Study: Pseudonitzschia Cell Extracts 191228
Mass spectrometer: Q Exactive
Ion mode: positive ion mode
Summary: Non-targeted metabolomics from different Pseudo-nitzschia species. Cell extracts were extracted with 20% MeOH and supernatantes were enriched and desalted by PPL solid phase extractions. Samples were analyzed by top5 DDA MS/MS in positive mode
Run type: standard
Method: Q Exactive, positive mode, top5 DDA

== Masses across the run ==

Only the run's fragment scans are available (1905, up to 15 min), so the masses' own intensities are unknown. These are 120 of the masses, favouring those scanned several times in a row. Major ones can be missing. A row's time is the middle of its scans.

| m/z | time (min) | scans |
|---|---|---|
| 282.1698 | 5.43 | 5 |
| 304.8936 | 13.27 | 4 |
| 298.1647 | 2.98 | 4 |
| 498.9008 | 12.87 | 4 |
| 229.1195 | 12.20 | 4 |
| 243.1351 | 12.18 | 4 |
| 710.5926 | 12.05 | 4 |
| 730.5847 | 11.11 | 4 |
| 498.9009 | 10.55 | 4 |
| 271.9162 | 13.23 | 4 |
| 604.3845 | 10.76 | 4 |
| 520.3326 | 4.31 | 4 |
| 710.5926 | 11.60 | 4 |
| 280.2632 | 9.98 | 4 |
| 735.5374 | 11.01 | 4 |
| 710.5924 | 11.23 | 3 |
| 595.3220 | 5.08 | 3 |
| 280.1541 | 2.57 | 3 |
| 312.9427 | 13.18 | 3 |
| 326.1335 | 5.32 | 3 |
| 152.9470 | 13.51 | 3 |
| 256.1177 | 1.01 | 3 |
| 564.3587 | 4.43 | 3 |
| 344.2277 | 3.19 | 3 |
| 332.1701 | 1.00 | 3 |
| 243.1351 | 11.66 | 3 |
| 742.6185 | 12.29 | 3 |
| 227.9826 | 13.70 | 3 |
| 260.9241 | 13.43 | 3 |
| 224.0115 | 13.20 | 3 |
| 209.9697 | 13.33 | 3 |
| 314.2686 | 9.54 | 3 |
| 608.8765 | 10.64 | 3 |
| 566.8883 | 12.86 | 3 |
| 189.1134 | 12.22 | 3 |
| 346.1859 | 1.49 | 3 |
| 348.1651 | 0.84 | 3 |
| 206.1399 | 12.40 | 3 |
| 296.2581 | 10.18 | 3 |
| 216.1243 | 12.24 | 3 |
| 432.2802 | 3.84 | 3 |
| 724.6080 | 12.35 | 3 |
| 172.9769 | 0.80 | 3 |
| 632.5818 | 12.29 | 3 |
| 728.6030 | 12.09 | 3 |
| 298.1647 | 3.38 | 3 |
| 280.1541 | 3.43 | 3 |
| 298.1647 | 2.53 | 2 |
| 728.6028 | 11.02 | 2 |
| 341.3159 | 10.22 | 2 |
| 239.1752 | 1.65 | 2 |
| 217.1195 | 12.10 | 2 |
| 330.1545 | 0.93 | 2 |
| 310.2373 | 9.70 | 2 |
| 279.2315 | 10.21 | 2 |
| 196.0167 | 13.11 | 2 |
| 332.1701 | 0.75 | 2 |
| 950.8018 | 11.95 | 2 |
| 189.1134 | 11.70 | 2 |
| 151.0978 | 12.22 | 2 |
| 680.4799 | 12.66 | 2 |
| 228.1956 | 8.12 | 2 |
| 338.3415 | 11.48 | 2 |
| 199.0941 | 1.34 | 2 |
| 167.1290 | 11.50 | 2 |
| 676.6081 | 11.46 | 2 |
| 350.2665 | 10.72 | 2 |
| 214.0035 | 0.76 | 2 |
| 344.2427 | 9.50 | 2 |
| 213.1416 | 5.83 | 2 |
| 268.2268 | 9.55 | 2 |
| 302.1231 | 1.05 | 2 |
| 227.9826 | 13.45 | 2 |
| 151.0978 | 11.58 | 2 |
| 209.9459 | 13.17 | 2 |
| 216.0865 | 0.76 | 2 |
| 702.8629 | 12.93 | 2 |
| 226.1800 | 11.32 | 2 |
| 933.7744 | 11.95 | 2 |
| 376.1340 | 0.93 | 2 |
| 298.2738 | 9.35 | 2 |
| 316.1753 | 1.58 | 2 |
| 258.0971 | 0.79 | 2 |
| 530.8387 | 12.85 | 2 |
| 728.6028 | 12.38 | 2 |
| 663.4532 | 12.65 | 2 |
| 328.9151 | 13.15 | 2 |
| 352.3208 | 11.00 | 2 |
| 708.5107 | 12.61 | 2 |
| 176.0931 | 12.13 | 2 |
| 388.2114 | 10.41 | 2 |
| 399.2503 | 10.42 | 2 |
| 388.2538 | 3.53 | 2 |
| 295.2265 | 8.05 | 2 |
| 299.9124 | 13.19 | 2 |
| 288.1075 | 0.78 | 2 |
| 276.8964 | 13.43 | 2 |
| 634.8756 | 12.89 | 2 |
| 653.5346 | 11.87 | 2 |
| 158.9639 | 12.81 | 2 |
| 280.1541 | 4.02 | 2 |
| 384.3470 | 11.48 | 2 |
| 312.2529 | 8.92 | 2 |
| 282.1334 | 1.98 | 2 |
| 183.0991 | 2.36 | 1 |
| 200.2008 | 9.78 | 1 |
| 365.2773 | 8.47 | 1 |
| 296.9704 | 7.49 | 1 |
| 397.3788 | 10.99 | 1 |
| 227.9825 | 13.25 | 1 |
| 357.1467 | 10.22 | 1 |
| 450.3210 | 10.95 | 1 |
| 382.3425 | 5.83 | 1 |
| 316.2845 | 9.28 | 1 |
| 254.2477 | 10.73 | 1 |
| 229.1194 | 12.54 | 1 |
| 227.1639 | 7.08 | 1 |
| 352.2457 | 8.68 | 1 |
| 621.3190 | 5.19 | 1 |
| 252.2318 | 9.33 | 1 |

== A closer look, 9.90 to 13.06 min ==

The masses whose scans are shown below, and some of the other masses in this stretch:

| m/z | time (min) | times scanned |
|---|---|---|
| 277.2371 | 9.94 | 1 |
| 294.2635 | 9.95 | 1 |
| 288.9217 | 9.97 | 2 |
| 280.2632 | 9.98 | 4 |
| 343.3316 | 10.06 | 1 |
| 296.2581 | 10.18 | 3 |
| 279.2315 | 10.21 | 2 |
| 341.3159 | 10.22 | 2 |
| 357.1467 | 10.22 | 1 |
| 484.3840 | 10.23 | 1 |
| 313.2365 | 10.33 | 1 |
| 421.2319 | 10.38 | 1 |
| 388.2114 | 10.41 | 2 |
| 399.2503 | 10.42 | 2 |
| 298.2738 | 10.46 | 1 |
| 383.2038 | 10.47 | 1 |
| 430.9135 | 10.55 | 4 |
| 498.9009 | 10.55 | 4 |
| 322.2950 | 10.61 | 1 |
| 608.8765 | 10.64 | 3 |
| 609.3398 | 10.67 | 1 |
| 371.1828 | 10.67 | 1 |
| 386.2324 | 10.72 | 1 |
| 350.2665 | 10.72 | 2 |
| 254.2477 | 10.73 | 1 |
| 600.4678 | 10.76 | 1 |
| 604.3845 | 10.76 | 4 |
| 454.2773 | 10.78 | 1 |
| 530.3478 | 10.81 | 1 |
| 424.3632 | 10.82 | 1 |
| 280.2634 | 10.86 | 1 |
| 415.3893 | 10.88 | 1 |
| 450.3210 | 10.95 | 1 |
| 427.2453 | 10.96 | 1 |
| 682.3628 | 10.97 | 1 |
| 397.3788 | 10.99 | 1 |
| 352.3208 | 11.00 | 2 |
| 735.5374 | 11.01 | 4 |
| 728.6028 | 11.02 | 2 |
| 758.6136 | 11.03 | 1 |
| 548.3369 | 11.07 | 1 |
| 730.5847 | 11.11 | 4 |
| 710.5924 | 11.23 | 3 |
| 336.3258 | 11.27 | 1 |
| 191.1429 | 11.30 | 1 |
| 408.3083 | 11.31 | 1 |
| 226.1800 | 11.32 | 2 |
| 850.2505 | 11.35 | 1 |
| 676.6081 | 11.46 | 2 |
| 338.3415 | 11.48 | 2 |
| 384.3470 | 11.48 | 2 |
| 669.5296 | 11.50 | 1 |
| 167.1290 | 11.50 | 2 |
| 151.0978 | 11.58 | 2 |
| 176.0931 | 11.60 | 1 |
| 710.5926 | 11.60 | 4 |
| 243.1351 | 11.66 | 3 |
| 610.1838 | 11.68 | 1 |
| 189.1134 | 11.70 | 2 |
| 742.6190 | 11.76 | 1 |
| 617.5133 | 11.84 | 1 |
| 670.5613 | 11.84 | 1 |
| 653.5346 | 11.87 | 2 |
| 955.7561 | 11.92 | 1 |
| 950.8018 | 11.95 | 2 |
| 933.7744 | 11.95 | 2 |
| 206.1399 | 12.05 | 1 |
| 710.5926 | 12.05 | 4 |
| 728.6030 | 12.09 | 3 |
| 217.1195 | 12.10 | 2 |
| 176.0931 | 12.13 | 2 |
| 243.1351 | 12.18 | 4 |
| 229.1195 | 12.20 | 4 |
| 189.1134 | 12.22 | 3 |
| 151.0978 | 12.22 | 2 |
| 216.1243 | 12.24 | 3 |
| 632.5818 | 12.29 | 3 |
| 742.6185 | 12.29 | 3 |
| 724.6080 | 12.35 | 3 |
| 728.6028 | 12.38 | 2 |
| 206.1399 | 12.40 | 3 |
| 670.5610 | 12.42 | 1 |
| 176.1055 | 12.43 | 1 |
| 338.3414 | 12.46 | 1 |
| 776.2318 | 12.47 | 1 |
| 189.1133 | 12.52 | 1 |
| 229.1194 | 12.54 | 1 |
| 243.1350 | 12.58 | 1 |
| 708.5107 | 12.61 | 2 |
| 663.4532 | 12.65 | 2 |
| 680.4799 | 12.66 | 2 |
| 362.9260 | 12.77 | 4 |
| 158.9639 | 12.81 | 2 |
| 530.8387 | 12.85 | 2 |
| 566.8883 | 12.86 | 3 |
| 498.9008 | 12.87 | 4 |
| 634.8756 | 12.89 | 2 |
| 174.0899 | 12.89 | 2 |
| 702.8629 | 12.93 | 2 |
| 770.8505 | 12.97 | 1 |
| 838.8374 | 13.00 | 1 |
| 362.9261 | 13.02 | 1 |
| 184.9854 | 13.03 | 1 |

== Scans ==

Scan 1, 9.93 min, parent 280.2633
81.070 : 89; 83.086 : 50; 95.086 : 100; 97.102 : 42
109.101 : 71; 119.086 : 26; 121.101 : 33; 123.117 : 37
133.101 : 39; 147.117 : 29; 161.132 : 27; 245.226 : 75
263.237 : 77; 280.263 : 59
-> Likely the lipid FA 18:2 amide (C18H33NO, [M+H]+). Estimated probability 0.79.
Peak assignments:
m/z 81.070 C6H9+ (loss of C12H25NO)
m/z 83.086 C6H11+ (loss of C12H23NO)
m/z 95.086 C7H11+ (loss of C11H23NO)
m/z 97.102 C7H13+ (loss of C11H21NO)
m/z 109.101 C8H13+ (loss of C10H21NO)
m/z 119.086 C9H11+
m/z 121.101 C9H13+ (loss of C9H21NO)
m/z 123.117 C9H15+ (loss of C9H19NO)
m/z 133.101 C10H13+
m/z 147.117 C11H15+
m/z 245.226 C18H29+ (loss of H2O + NH3)
m/z 280.263 C18H34NO+ precursor

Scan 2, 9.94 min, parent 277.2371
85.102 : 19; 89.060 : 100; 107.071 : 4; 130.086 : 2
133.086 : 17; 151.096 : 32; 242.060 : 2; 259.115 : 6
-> Likely 2-[2-(2-nonoxyethoxy)ethoxy]ethanol, CCCCCCCCCOCCOCCOCCO (C15H32O4, [M+H]+). Estimated probability 0.73. Class: Organooxygen compounds.
Ranked candidates for C15H32O4 [M+H]+:
2-[2-(2-nonoxyethoxy)ethoxy]ethanol, CCCCCCCCCOCCOCCOCCO, p=0.73
2-[2-[2-(2-methyloctoxy)ethoxy]ethoxy]ethanol, CCCCCCC(C)COCCOCCOCCO, p=0.03
other, p=0.24
Peak assignments:
m/z 85.102 C6H13+ from *CCCCCC
m/z 107.071 C4H11O3+ from *OCCOCCO
m/z 151.096 C6H15O4+ from *OCCOCCOCCO

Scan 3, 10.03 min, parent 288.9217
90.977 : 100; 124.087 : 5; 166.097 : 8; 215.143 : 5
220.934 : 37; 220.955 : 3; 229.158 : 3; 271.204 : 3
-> Reads as inorganic or metal-containing ion. A better scan would help confirm this. Estimated probability 0.78.

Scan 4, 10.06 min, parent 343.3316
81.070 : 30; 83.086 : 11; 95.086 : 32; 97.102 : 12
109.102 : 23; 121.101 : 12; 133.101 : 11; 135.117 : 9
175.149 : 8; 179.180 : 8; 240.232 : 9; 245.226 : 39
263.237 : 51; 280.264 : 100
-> No confident match or formula.

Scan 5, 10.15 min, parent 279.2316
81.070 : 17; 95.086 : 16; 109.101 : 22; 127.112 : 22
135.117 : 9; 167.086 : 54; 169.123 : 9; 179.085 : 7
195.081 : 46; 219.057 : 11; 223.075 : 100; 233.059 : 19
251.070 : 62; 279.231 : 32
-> Ion formula C18H31O2+; adduct and structure open. This ion alone may not settle the call. Some main peaks are unassigned, so the spectrum may be mixed.

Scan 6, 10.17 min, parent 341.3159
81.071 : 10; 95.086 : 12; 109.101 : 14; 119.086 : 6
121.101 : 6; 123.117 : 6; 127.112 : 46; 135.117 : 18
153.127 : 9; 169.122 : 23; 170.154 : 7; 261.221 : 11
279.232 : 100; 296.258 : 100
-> Tentative composition C20H41N2O2+. Estimated probability 0.69.
Peak assignments:
m/z 81.071 C6H9+
m/z 95.086 C7H11+
m/z 109.101 C8H13+
m/z 119.086 C9H11+
m/z 121.101 C9H13+
m/z 123.117 C9H15+
m/z 127.112 C8H15O+
m/z 135.117 C10H15+
m/z 153.127 C10H17O+ (loss of C10H24N2O)
m/z 169.122 C10H17O2+ (loss of C10H24N2)
m/z 170.154 C10H20NO+ (loss of C10H21NO)
m/z 296.258 C18H34NO2+ (loss of C2H7N)

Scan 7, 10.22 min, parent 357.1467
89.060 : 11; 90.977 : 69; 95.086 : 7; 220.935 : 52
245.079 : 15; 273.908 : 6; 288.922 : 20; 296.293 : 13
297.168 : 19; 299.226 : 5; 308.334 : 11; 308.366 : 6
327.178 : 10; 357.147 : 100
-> Unassigned.

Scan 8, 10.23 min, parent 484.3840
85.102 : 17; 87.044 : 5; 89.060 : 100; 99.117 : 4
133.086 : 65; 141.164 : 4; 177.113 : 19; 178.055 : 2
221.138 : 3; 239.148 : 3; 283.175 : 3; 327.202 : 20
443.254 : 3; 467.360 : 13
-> [M+NH4]+ of C24H50O8; a weak lead is CCCCCCCCCCOCCOCCOCCOCCOCCOCCOCCO or something close to it. Estimated probability 0.65. Class: Organooxygen compounds.
Peak assignments:
m/z 85.102 C6H13+
m/z 87.044 C4H7O2+
m/z 89.060 C4H9O2+
m/z 133.086 C6H13O3+
m/z 177.113 C8H17O4+
m/z 327.202 C14H31O8+ (loss of C10H23N)
m/z 467.360 C24H51O8+ (loss of NH3)

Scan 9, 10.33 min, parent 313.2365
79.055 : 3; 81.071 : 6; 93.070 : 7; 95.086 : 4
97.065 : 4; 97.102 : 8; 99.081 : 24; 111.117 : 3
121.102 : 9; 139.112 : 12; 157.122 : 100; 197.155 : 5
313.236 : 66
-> Possibly a dimer of the ion at 157.122. Ranked ion formulas (unconfirmed): C18H33O4+ 0.52. The first would be C18H32O4 as [M+H]+. If C18H33O4+: fragments: 197.155 C12H21O2+, 157.122 C9H17O2+, 139.112 C9H15O+, 121.102 C9H13+, 99.081 C6H11O+, 97.102 C7H13+, 95.086 C7H11+, 93.070 C7H9+, 81.071 C6H9+.

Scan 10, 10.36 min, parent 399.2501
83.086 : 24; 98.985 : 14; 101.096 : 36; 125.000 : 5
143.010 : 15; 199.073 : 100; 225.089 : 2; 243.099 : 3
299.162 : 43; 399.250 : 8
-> C18H39O7P, seen as [M+H]+. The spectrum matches Tri(butoxyethyl)phosphate, CCCCOCCOP(=O)(OCCOCCCC)OCCOCCCC (MSI level 2).
Peak assignments:
m/z 83.086 C6H11+
m/z 98.985 H4O4P+
m/z 101.096 C6H13O+ from *CCOCCCC
m/z 125.000 C2H6O4P+
m/z 143.010 C2H8O5P+
m/z 199.073 C6H16O5P+
m/z 225.089 C8H18O5P+ (loss of C10H22O2)
m/z 243.099 C8H20O6P+ (loss of C10H20O)
m/z 399.250 C18H40O7P+ precursor

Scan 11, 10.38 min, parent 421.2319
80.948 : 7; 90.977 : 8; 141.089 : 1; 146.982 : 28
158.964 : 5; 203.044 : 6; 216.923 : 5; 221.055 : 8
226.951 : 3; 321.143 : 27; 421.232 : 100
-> Elutes with scan 10, and the two masses fit one molecule, C18H39O7P, as [M+H]+ there and [M+Na]+ here. The ion is then C18H39NaO7P+.

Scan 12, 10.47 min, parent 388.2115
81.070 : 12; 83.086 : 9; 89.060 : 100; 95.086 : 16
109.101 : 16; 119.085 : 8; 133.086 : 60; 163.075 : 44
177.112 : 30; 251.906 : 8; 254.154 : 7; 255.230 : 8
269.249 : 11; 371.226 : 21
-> Tentative composition C22H30NO5+. Estimated probability 0.64.
Peak assignments:
m/z 81.070 C6H9+
m/z 83.086 C6H11+
m/z 95.086 C7H11+
m/z 109.101 C8H13+
m/z 119.085 C9H11+
m/z 163.075 C10H11O2+
m/z 254.154 C17H20NO+ (loss of C5H10O4)

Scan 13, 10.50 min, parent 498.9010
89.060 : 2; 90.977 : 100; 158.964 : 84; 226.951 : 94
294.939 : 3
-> Reads as salt cluster ion. Estimated probability 0.96.

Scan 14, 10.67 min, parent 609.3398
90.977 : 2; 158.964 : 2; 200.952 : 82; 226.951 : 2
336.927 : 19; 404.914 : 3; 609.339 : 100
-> Ion formula C34H50NaO8+; adduct and structure open. This ion alone may not settle the call. Some main peaks are unassigned, so the spectrum may be mixed.

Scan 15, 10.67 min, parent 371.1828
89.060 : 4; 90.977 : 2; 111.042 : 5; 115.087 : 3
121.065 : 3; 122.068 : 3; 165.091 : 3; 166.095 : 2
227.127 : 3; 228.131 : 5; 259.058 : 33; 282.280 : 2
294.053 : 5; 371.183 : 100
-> Likely formula C20H28O5 ([M+Na]+, ion C20H28NaO5+). Estimated probability 0.83.
Peak assignments:
m/z 111.042 C4H8NaO2+
m/z 121.065 C8H9O+
m/z 165.091 C10H13O2+
m/z 227.127 C10H20NaO4+ (loss of C10H8O)
m/z 259.058 C12H12NaO5+ (loss of C8H16)
m/z 371.183 C20H28NaO5+ precursor

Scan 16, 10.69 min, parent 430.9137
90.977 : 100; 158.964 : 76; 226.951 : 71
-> Reads as salt cluster ion. Estimated probability 0.84.

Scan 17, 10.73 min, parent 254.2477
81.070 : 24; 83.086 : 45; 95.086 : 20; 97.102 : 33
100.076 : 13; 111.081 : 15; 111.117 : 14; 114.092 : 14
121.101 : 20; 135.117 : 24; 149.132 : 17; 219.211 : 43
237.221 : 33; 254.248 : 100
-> Likely formula C16H31NO ([M+H]+, ion C16H32NO+). Estimated probability 0.88. Class: Fatty Acyls.
Peak assignments:
m/z 81.070 C6H9+ (loss of C10H23NO)
m/z 83.086 C6H11+ (loss of C10H21NO)
m/z 95.086 C7H11+ (loss of C9H21NO)
m/z 97.102 C7H13+ (loss of C9H19NO)
m/z 100.076 C5H10NO+ (loss of C11H22)
m/z 111.081 C7H11O+ (loss of C9H21N)
m/z 111.117 C8H15+ (loss of C8H17NO)
m/z 114.092 C6H12NO+ (loss of C10H20)
m/z 121.101 C9H13+
m/z 135.117 C10H15+
m/z 219.211 C16H27+ (loss of H2O + NH3)
m/z 237.221 C16H29O+ (loss of NH3)
m/z 254.248 C16H32NO+ precursor

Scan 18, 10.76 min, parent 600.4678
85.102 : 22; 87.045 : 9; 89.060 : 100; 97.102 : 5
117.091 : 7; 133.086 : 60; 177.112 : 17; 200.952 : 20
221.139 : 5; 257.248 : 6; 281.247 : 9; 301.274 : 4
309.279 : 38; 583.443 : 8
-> Likely formula C30H62O10 ([M+NH4]+, ion C30H66NO10+). Estimated probability 0.93. Class: Organooxygen compounds. A better scan would help confirm this.
Ranked candidates for C30H62O10 [M+NH4]+:
CCCCCCCCCCOCC(C)OCC(C)OCCOCCOCCOCCOCCOCCOCCO, p=0.46
Polidocanol, CCCCCCCCCCCCOCCOCCOCCOCCOCCOCCOCCOCCOCCO, p=0.03
other, p=0.51
Peak assignments:
m/z 85.102 C6H13+
m/z 87.045 C4H7O2+
m/z 89.060 C4H9O2+
m/z 97.102 C7H13+
m/z 117.091 C6H13O2+
m/z 133.086 C6H13O3+
m/z 177.112 C8H17O4+
m/z 221.139 C10H21O5+
m/z 257.248 C16H33O2+
m/z 301.274 C18H37O3+
m/z 583.443 C30H63O10+ (loss of NH3)

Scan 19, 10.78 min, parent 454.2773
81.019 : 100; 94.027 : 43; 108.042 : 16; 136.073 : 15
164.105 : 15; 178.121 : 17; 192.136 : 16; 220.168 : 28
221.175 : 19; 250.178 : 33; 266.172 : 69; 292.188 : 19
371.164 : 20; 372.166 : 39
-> Tentative composition C22H41NNaO7+. Estimated probability 0.59.
Peak assignments:
m/z 94.027 C3H5NNaO+
m/z 108.042 C4H7NNaO+
m/z 136.073 C6H11NNaO+
m/z 164.105 C8H15NNaO+
m/z 178.121 C9H17NNaO+
m/z 192.136 C10H19NNaO+
m/z 220.168 C12H23NNaO+
m/z 221.175 C11H25O4+
m/z 250.178 C13H25NNaO2+
m/z 266.172 C13H25NNaO3+ (loss of C9H16O4)
m/z 292.188 C15H27NNaO3+ (loss of C7H14O4)

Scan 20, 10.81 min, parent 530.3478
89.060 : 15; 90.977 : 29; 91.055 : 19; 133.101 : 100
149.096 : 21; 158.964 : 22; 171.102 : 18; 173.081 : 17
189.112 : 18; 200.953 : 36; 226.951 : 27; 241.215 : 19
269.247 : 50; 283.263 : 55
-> Tentative composition C31H48NO6+.

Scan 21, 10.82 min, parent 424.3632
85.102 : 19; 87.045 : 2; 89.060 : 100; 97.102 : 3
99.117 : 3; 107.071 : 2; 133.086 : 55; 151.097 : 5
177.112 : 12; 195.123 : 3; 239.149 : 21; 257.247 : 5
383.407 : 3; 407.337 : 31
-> [M+NH4]+ of C22H46O6; probably Laureth-5, CCCCCCCCCCCCOCCOCCOCCOCCOCCO or a near isomer. Estimated probability 0.82. Class: Organooxygen compounds.
Peak assignments:
m/z 85.102 C6H13+
m/z 151.097 C6H15O4+
m/z 239.149 C10H23O6+ (loss of C12H27N)

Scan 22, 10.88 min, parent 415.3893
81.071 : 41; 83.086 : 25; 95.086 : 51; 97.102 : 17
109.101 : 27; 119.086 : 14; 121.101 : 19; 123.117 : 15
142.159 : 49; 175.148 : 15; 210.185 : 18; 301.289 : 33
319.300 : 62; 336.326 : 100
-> Ranked ion formulas (unconfirmed): C24H51N2O3+ 0.65. The first would be C24H50N2O3 as [M+H]+. If C24H51N2O3+: fragments: 336.326 C22H42NO+, 319.300 C22H39O+, 301.289 C22H37+, 210.185 C13H24NO+, 175.148 C13H19+, 142.159 C9H20N+, 123.117 C9H15+, 121.101 C9H13+, 119.086 C9H11+, 109.101 C8H13+, 97.102 C7H13+, 95.086 C7H11+, 83.086 C6H11+, 81.071 C6H9+.

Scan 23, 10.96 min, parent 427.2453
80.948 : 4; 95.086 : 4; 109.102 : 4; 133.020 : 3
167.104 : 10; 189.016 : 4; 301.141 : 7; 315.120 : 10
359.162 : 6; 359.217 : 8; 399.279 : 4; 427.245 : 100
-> Tentative composition C24H36NaO5+. This ion alone may not settle the call.

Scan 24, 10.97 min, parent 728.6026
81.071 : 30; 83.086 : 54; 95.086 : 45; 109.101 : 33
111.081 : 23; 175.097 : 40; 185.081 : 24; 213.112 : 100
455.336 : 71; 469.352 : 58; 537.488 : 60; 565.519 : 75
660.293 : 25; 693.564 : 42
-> Tentative composition C42H82NO8+.
Peak assignments:
m/z 81.071 C6H9+
m/z 83.086 C6H11+
m/z 95.086 C7H11+
m/z 109.101 C8H13+
m/z 111.081 C7H11O+
m/z 175.097 C8H15O4+
m/z 185.081 C9H13O4+
m/z 213.112 C11H17O4+
m/z 469.352 C27H49O6+
m/z 537.488 C34H65O4+ (loss of C8H17NO4)
m/z 565.519 C36H69O4+ (loss of C6H13NO4)

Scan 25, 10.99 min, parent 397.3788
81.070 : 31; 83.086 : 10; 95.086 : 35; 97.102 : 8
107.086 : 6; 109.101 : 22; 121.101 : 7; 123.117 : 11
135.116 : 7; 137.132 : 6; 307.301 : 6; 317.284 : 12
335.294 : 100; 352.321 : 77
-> Mass differences fit C2H7N to 352.321.

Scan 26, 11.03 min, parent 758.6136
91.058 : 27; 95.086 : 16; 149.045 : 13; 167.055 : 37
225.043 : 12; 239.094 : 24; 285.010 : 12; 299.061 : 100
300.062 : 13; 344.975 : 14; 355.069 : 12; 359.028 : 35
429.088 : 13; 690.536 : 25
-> Reads as siloxane background ion. Estimated probability 0.95.

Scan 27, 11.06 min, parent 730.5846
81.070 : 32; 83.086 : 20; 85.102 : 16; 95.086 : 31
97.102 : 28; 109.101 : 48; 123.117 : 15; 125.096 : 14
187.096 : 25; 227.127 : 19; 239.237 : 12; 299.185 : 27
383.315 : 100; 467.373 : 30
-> Unknown.

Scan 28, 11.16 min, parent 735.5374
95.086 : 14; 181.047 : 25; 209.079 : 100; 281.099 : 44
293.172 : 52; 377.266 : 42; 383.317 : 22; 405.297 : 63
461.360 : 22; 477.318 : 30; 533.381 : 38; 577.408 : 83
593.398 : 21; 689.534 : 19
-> Mass differences fit CH2O2 to 689.534.

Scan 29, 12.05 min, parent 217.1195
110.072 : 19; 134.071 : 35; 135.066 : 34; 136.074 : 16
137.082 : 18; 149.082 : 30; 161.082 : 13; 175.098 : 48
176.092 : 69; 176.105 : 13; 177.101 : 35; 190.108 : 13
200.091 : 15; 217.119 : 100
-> Tentative composition C10H13N6+. Estimated probability 0.74.
Peak assignments:
m/z 110.072 C5H8N3+ (loss of C5H5N3)
m/z 134.071 C7H8N3+ (loss of C3H5N3)
m/z 135.066 C6H7N4+ (loss of C4H6N2)
m/z 136.074 C6H8N4+•
m/z 137.082 C6H9N4+ (loss of C4H4N2)
m/z 149.082 C7H9N4+ (loss of C3H4N2)
m/z 161.082 C8H9N4+ (loss of C2H4N2)
m/z 175.098 C9H11N4+ (loss of CH2N2)
m/z 176.105 C9H12N4+•
m/z 177.101 C8H11N5+•
m/z 217.119 C10H13N6+ precursor

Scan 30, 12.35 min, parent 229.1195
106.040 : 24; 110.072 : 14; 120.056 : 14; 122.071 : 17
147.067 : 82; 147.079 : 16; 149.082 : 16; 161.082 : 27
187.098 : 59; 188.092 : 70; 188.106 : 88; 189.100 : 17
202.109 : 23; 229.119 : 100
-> Tentative composition C11H13N6+. Estimated probability 0.57.
Peak assignments:
m/z 106.040 C5H4N3+ (loss of C6H9N3)
m/z 110.072 C5H8N3+ (loss of C6H5N3)
m/z 120.056 C6H6N3+ (loss of C5H7N3)
m/z 122.071 C6H8N3+ (loss of C5H5N3)
m/z 147.067 C7H7N4+ (loss of C4H6N2)
m/z 147.079 C8H9N3+•
m/z 149.082 C7H9N4+ (loss of C4H4N2)
m/z 161.082 C8H9N4+ (loss of C3H4N2)
m/z 187.098 C10H11N4+ (loss of CH2N2)
m/z 188.106 C10H12N4+•
m/z 202.109 C10H12N5+ (loss of HCN)
m/z 229.119 C11H13N6+ precursor

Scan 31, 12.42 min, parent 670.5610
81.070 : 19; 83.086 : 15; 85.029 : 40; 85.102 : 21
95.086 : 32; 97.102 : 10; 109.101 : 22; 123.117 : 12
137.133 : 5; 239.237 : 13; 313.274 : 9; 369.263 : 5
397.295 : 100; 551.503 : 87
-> Ion formula C39H76NO7+; adduct and structure open.

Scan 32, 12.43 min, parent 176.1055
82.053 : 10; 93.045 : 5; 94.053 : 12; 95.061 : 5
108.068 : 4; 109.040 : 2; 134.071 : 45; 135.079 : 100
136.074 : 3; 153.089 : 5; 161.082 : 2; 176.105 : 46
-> No confident match or formula.

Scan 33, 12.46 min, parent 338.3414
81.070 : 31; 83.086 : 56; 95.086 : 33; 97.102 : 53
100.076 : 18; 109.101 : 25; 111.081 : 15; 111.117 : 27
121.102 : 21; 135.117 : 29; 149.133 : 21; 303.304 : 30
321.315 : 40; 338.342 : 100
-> Likely formula C22H43NO ([M+H]+, ion C22H44NO+). Estimated probability 0.98. Class: Fatty Acyls.
Peak assignments:
m/z 81.070 C6H9+
m/z 83.086 C6H11+
m/z 95.086 C7H11+
m/z 97.102 C7H13+
m/z 100.076 C5H10NO+
m/z 109.101 C8H13+
m/z 111.081 C7H11O+
m/z 111.117 C8H15+
m/z 121.102 C9H13+
m/z 135.117 C10H15+
m/z 149.133 C11H17+
m/z 338.342 C22H44NO+ precursor

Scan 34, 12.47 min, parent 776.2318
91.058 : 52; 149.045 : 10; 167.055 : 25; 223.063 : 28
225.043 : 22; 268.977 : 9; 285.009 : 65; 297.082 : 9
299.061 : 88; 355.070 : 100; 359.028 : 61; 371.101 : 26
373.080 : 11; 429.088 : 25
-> Reads as siloxane background ion. Estimated probability 0.95.

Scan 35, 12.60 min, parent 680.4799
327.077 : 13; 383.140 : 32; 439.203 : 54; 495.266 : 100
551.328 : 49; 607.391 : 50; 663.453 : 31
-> Ion formula C42H67NO4P+; adduct and structure open.

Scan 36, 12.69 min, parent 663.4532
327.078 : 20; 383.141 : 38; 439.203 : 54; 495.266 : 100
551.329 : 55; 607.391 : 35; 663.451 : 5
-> [M+H]+, C42H63O4P, C(C)(C)(C)c1ccc(OP(=O)(Oc2ccc(C(C)(C)C)cc2C(C)(C)C)Oc2ccc(C(C)(C)C)cc2C(C)(C)C)c(C(C)(C)C)c1, Tris(2,4-di-tert-butylphenyl)phosphate [level 2].
Peak assignments:
m/z 439.203 C26H32O4P+
m/z 495.266 C30H40O4P+ (loss of C12H24)
m/z 551.329 C34H48O4P+ (loss of C8H16)
m/z 607.391 C38H56O4P+ (loss of C4H8)
m/z 663.451 C42H64O4P+ precursor

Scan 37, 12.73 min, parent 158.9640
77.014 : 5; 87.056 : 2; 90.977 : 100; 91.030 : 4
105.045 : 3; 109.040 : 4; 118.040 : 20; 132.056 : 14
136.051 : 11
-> Unknown.

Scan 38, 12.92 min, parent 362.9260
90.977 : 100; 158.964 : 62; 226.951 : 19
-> Reads as salt cluster ion. Estimated probability 0.80.

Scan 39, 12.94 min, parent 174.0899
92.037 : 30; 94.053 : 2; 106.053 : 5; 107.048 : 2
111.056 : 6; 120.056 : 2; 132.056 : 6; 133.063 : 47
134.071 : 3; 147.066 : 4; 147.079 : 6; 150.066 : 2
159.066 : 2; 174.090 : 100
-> Mass differences fit HCN to 147.079.

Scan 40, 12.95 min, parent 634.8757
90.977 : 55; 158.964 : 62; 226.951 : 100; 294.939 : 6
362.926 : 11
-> Reads as salt cluster ion. Estimated probability 0.80.

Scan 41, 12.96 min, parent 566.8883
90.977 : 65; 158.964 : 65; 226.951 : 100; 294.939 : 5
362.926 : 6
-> Reads as salt cluster ion. Estimated probability 0.80.

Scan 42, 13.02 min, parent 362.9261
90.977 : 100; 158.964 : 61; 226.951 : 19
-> Reads as salt cluster ion. Estimated probability 0.80.

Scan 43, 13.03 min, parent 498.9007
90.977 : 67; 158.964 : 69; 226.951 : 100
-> Reads as salt cluster ion. Estimated probability 0.96.

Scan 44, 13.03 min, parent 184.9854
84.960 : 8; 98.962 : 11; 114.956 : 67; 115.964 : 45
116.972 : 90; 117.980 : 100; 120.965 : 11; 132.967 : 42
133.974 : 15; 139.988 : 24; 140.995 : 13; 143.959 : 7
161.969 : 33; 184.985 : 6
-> Reads as inorganic or metal-containing ion. Estimated probability 0.80.

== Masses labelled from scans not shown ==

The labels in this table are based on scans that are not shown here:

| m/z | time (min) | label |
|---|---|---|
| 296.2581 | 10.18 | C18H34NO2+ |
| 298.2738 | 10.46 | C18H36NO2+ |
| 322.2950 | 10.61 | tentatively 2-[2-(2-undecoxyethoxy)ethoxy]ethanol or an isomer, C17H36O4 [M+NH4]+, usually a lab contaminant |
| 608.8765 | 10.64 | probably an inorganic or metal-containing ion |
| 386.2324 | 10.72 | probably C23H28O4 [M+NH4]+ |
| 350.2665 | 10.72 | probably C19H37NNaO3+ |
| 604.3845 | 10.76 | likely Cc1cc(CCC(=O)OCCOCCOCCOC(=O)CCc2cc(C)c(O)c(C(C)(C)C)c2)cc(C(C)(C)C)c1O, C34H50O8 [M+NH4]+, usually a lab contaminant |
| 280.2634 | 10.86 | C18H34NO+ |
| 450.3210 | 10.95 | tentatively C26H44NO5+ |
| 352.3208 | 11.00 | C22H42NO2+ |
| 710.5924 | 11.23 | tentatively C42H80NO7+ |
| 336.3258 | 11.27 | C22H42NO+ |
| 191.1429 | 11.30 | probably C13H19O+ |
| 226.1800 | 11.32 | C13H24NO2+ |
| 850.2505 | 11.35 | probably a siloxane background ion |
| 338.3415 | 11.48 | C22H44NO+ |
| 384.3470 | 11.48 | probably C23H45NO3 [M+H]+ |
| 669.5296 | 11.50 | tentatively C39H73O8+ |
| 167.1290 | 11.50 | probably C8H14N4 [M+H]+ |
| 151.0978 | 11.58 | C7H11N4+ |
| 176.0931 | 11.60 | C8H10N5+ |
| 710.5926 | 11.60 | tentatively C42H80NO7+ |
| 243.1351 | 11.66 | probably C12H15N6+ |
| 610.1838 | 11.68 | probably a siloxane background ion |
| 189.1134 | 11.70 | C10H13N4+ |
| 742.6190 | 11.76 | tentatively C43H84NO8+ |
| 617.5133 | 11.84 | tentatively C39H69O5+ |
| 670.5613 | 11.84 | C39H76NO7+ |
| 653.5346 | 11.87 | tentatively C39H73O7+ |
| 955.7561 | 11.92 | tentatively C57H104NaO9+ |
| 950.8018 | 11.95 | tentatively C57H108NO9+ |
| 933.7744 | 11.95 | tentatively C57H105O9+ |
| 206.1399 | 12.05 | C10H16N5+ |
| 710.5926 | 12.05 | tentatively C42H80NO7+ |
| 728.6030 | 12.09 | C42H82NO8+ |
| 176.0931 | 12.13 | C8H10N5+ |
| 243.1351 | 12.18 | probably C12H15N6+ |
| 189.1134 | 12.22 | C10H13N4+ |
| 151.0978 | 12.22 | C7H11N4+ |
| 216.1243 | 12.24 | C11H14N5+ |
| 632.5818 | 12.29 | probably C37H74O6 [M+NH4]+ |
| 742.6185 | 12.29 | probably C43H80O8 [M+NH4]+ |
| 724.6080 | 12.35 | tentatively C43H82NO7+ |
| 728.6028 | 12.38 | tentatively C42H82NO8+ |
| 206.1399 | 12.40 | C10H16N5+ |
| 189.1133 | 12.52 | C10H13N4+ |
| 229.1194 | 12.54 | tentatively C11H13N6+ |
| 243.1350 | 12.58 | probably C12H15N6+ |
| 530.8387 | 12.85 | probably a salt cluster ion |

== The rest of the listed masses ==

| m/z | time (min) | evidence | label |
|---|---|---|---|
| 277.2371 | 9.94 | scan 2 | likely 2-[2-(2-nonoxyethoxy)ethoxy]ethanol, C15H32O4 [M+H]+, usually a lab contaminant |
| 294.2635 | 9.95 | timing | probably [M+NH4]+ of the molecule that gives 277.2371 (likely 2-[2-(2-nonoxyethoxy)ethoxy]ethanol), usually a lab contaminant |
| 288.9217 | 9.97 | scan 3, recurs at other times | probably an inorganic or metal-containing ion (perhaps background, or a peak's tail) |
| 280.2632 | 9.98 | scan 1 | likely FA 18:2 amide, C18H33NO [M+H]+ |
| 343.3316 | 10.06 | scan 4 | unknown |
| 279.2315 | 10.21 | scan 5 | probably C18H31O2+ (the spectrum may be mixed) |
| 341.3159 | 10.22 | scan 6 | tentatively C20H41N2O2+ |
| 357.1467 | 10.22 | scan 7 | unknown |
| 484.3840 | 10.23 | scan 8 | tentatively CCCCCCCCCCOCCOCCOCCOCCOCCOCCOCCO or an isomer, C24H50O8 [M+NH4]+, usually a lab contaminant |
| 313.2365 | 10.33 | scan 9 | unknown |
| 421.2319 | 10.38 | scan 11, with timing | probably [M+Na]+ of the molecule that gives 399.2503 (putatively Tri(butoxyethyl)phosphate), usually a lab contaminant |
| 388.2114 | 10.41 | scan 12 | tentatively C22H30NO5+ |
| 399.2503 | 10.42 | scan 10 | putatively Tri(butoxyethyl)phosphate, C18H39O7P [M+H]+, usually a lab contaminant |
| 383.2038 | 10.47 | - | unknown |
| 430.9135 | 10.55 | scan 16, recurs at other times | probably a salt cluster ion (perhaps background, or a peak's tail) |
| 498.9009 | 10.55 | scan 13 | probably a salt cluster ion |
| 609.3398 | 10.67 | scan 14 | probably C34H50NaO8+ (the spectrum may be mixed) |
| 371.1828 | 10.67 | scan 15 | probably C20H28O5 [M+Na]+ |
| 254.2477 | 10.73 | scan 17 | probably C16H31NO [M+H]+ |
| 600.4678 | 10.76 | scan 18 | probably C30H62O10 [M+NH4]+, in a PEG-type series, so probably a contaminant |
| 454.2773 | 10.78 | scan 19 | tentatively C22H41NNaO7+ |
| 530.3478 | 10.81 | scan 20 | tentatively C31H48NO6+ |
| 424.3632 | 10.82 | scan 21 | likely Laureth-5 or an isomer, C22H46O6 [M+NH4]+, usually a lab contaminant |
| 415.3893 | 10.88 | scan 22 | unknown |
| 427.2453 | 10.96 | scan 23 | tentatively C24H36NaO5+ |
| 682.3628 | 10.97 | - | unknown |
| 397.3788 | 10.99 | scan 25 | unknown |
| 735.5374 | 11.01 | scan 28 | unknown |
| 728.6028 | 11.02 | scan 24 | tentatively C42H82NO8+ |
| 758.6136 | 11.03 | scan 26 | probably a siloxane background ion |
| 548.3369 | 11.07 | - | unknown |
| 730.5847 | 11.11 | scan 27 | unknown |
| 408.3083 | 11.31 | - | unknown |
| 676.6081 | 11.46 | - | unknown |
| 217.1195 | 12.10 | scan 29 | tentatively C10H13N6+ |
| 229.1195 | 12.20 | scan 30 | tentatively C11H13N6+ |
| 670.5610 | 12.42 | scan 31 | probably C39H76NO7+ |
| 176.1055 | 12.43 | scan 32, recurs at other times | unknown (perhaps background, or a peak's tail) |
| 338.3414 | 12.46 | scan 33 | probably C22H43NO [M+H]+ |
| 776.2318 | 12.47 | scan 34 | probably a siloxane background ion |
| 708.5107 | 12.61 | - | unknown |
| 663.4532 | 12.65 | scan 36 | putatively Tris(2,4-di-tert-butylphenyl)phosphate, C42H63O4P [M+H]+, usually a lab contaminant |
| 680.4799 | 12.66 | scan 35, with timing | probably [M+NH4]+ of the molecule that gives 663.4532 (putatively Tris(2,4-di-tert-butylphenyl)phosphate), usually a lab contaminant |
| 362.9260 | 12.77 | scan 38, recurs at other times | probably a salt cluster ion (perhaps background, or a peak's tail) |
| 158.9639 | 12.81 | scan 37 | unknown |
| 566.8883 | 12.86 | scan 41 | probably a salt cluster ion |
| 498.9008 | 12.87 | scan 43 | probably a salt cluster ion |
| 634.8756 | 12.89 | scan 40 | probably a salt cluster ion |
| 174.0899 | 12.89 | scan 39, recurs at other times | unknown (perhaps background, or a peak's tail) |
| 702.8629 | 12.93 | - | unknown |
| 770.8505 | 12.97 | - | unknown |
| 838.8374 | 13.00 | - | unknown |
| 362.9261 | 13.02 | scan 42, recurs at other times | probably a salt cluster ion (perhaps background, or a peak's tail) |
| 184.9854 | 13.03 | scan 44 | probably an inorganic or metal-containing ion |

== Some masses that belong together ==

- At 9.94 min, 2 masses probably come from one molecule, likely 2-[2-(2-nonoxyethoxy)ethoxy]ethanol (C15H32O4), usually a lab contaminant: 277.2371 [M+H]+ and 294.2635 [M+NH4]+.
- At 10.42 min, 2 masses probably come from one molecule, putatively Tri(butoxyethyl)phosphate (C18H39O7P), usually a lab contaminant: 399.2503 [M+H]+ and 421.2319 [M+Na]+.
- At 12.65 min, 2 masses probably come from one molecule, putatively Tris(2,4-di-tert-butylphenyl)phosphate (C42H63O4P), usually a lab contaminant: 663.4532 [M+H]+ and 680.4799 [M+NH4]+.